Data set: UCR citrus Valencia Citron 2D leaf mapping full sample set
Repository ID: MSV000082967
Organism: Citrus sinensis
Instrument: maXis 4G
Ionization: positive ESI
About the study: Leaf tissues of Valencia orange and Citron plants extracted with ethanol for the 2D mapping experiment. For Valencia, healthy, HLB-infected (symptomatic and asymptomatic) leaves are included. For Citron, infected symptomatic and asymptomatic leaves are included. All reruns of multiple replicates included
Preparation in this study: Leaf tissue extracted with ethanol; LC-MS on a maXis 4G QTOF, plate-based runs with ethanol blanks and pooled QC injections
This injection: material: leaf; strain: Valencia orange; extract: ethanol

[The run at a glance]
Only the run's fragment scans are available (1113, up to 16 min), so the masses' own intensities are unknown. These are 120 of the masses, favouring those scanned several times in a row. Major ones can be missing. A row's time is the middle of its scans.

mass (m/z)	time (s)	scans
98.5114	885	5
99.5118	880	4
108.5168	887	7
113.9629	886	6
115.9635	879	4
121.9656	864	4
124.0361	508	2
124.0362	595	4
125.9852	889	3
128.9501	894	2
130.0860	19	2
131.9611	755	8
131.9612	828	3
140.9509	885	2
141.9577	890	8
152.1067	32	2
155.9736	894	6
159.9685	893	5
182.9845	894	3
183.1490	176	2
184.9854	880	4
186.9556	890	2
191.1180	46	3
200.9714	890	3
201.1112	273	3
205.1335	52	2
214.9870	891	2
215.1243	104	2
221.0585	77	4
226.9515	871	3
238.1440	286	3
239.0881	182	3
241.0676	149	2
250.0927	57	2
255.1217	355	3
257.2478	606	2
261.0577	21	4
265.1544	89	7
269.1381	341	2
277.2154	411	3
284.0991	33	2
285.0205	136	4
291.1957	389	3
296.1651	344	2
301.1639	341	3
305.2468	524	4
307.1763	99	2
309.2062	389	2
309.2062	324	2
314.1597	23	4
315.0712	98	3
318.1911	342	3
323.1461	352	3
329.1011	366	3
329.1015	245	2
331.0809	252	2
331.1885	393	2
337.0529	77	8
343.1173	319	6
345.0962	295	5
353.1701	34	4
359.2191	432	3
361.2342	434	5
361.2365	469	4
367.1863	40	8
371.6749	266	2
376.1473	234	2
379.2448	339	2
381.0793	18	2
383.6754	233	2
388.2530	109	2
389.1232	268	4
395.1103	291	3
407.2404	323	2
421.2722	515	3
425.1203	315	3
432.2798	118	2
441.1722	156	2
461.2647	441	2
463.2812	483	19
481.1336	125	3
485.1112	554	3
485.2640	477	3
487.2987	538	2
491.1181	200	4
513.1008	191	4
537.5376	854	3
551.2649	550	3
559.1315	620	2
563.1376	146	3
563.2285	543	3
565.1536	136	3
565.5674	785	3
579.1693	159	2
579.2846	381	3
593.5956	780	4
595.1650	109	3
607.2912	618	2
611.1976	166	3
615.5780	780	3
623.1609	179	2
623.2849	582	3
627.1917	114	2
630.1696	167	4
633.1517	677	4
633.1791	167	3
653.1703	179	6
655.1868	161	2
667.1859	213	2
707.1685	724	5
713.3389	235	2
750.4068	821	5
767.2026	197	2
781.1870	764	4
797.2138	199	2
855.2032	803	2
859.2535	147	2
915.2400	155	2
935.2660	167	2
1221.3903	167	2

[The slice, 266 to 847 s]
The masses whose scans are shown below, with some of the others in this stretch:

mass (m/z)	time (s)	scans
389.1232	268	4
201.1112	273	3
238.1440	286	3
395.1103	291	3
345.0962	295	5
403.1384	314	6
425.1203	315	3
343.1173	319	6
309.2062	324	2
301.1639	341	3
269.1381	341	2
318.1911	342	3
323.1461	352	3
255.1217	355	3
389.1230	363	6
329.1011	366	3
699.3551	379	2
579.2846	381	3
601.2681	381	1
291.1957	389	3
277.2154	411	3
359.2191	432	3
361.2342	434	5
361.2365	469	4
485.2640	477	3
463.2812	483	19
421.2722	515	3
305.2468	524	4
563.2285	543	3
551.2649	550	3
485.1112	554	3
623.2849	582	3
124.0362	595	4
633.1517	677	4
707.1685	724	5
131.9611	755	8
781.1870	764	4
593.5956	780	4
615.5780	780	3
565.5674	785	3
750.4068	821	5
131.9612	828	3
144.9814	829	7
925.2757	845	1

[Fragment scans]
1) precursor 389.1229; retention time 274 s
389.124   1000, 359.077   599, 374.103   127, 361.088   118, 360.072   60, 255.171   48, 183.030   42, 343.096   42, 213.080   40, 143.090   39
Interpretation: Likely formula C20H20O8 ([M+H]+, ion C20H21O8+). Estimated probability 0.96.
Annotated peaks: 389.124 precursor; 361.088 C18H17O8+; 359.077 C18H15O8+

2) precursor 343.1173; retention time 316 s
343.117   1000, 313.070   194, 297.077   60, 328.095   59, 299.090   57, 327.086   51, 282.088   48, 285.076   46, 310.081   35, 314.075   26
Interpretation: [M+H]+, C19H18O6, COc1c(OC)c(OC)cc2oc(-c3ccc(OC)cc3)cc(=O)c12, Scutellarein tetramethyl ether [level 2]. Class: Phenylpropanoids and polyketides / Flavonoids.
Annotated peaks: 343.117 precursor; 327.086 C18H15O6+; 313.070 C17H13O6+; 299.090 C17H15O5+; 297.077 C17H13O5+; 285.076 C16H13O5+

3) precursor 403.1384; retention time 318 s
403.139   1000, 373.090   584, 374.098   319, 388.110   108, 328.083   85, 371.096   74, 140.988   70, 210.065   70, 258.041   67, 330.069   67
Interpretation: Likely formula C21H22O8 ([M+H]+, ion C21H23O8+). Estimated probability 0.95.
Structure candidates for C21H22O8 [M+H]+, most likely first: 0.07 Nobiletin, COc1ccc(-c2cc(=O)c3c(OC)c(OC)c(OC)c(OC)c3o2)cc1OC; 0.07 Hexamethylquercetagetin, COc1ccc(-c2oc3cc(OC)c(OC)c(OC)c3c(=O)c2OC)cc1OC; 0.05 COc1ccc(OC)c(-c2cc(=O)c3c(OC)c(OC)c(OC)c(OC)c3o2)c1; 0.81 not listed
Annotated peaks: 403.139 precursor; 373.090 C19H17O8+

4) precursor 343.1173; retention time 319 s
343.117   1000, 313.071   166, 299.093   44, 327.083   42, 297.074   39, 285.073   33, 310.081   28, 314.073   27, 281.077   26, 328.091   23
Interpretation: [M+H]+ of C19H18O6. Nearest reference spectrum Scutellarein tetramethyl ether, O(C)c1cc2oc(-c3ccc(OC)cc3)cc(=O)c2c(OC)c1OC; the fit is partial, so an isomer is as likely. Class: Phenylpropanoids and polyketides > Flavonoids.
Annotated peaks: 343.117 precursor; 327.083 C18H15O6+; 313.071 C17H13O6+; 299.093 C17H15O5+; 297.074 C17H13O5+; 285.073 C16H13O5+

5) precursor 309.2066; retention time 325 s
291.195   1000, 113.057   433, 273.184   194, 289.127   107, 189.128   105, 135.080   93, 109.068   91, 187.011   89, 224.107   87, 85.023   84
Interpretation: The ion is C18H29O4+. Estimated probability 0.97.
Annotated peaks: 291.195 C18H27O3+; 273.184 C18H25O2+; 189.128 C13H17O+; 135.080 C9H11O+

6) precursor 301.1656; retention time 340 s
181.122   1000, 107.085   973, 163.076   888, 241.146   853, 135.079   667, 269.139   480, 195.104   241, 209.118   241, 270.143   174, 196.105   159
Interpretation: Likely formula C15H24O6 ([M+H]+, ion C15H25O6+). Estimated probability 0.96.
Annotated peaks: 269.139 C14H21O5+; 209.118 C12H17O3+; 181.122 C11H17O2+; 163.076 C10H11O2+; 135.079 C9H11O+; 107.085 C8H11+

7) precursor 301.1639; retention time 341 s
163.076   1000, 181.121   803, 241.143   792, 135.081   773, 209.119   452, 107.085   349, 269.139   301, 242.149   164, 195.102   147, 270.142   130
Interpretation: Likely formula C15H24O6 ([M+H]+, ion C15H25O6+). Estimated probability 0.97.
Annotated peaks: 269.139 C14H21O5+; 241.143 C13H21O4+; 195.102 C11H15O3+; 181.121 C11H17O2+; 163.076 C10H11O2+; 135.081 C9H11O+; 107.085 C8H11+

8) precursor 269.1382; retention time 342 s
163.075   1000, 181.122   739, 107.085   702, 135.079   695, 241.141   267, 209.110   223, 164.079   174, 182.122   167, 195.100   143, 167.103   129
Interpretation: The ion is C14H21O5+. Estimated probability 1.00.
Annotated peaks: 241.141 C13H21O4+; 195.100 C11H15O3+; 181.122 C11H17O2+; 163.075 C10H11O2+; 135.079 C9H11O+; 107.085 C8H11+

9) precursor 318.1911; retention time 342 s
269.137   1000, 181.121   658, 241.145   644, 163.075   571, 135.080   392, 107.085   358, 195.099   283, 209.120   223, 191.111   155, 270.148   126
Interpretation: Appears at about the same time as scan 6, and the two masses fit one molecule, C15H24O6, as [M+H]+ there and [M+NH4]+ here. That would make the ion C15H28NO6+.
Annotated peaks: 269.137 C14H21O5+; 241.145 C13H21O4+; 181.121 C11H17O2+; 163.075 C10H11O2+; 135.080 C9H11O+; 107.085 C8H11+

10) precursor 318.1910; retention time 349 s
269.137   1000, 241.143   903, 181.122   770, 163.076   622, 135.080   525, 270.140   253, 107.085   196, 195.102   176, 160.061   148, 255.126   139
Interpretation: Comes out with scan 6, and together they fit one molecule, C15H24O6, as [M+H]+ there and [M+NH4]+ here. So this ion is probably C15H28NO6+.
Annotated peaks: 269.137 C14H21O5+; 241.143 C13H21O4+; 181.122 C11H17O2+; 160.061 C6H10NO4+; 135.080 C9H11O+; 107.085 C8H11+

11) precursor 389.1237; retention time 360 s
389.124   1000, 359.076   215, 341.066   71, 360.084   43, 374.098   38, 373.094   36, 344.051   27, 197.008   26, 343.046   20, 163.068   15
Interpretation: C20H20O8, [M+H]+: 5-Demethylnobiletin or an isomer (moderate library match). COc1ccc(-c2cc(=O)c3c(O)c(OC)c(OC)c(OC)c3o2)cc1OC.
Annotated peaks: 389.124 precursor; 359.076 C18H15O8+; 341.066 C18H13O7+; 197.008 C8H5O6+

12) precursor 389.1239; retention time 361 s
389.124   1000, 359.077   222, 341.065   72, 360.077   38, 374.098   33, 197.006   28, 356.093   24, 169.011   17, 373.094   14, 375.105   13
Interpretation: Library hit: 5-Demethylnobiletin; C20H20O8; [M+H]+; c1(OC)c(OC)c(O)c2c(=O)cc(-c3ccc(OC)c(OC)c3)oc2c1OC. Compound class: Phenylpropanoids and polyketides / Flavonoids.
Annotated peaks: 389.124 precursor; 373.094 C19H17O8+; 359.077 C18H15O8+; 341.065 C18H13O7+; 197.006 C8H5O6+

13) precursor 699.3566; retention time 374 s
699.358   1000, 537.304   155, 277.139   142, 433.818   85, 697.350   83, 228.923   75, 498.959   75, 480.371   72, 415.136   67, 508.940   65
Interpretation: Ion formula probably C33H56NaO14+.

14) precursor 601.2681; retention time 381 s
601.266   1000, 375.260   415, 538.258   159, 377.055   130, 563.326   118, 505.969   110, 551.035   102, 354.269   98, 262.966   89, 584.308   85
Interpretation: Ion formula probably C27H46NaO11S+. This ion alone may not settle the call.

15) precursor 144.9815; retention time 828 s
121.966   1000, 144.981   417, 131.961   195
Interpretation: Likely inorganic or metal-containing ion. Estimated probability 0.80.

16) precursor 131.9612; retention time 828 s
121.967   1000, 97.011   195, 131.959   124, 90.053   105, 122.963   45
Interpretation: Likely inorganic or metal-containing ion. This scan alone may not settle the call. Estimated probability 0.77.

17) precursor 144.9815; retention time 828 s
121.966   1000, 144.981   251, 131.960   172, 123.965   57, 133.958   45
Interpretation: Likely inorganic or metal-containing ion. Estimated probability 0.80.

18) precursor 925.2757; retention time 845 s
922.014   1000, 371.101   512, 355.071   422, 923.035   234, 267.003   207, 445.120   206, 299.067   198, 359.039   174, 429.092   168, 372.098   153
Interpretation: Likely siloxane background ion. This scan alone may not settle the call. Estimated probability 0.93.

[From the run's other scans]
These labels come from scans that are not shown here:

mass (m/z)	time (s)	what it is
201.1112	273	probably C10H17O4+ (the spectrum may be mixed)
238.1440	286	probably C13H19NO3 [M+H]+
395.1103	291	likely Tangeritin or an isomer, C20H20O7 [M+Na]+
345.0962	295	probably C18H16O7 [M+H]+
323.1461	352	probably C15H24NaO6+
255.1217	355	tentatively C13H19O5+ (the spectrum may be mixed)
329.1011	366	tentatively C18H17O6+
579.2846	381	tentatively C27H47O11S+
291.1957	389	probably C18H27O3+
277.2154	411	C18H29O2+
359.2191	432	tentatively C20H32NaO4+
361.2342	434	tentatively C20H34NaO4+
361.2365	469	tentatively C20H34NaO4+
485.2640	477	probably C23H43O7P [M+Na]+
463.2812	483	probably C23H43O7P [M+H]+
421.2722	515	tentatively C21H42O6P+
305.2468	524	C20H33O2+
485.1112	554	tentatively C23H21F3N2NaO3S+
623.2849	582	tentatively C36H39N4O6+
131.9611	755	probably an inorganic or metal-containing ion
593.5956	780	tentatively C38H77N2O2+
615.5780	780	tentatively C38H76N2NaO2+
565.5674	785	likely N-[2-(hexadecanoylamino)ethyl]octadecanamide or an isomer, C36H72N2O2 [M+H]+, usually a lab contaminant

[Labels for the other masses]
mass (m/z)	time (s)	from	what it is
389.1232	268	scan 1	probably C20H20O8 [M+H]+
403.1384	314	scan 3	probably C21H22O8 [M+H]+
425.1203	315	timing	probably [M+Na]+ of the molecule that gives 403.1384 (C21H22O8)
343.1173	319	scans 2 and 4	putatively Scutellarein tetramethyl ether, C19H18O6 [M+H]+
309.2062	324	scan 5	C18H29O4+
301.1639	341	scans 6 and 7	probably C15H24O6 [M+H]+
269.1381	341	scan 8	C14H21O5+
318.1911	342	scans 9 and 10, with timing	probably [M+NH4]+ of the molecule that gives 301.1639 (C15H24O6)
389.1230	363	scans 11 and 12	putatively 5-Demethylnobiletin, C20H20O8 [M+H]+
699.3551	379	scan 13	tentatively C33H56NaO14+
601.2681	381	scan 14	tentatively C27H46NaO11S+
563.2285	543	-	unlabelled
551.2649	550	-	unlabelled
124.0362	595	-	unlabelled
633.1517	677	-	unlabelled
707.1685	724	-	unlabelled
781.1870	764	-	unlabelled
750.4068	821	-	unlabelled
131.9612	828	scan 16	probably an inorganic or metal-containing ion
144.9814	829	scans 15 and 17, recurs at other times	probably an inorganic or metal-containing ion (perhaps background, or a peak's tail)
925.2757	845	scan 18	probably a siloxane background ion

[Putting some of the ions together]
- At 314 s, 2 masses probably come from one molecule, C21H22O8: 403.1384 [M+H]+ and 425.1203 [M+Na]+.
- At 341 s, 2 masses probably come from one molecule, C15H24O6: 301.1639 [M+H]+ and 318.1911 [M+NH4]+.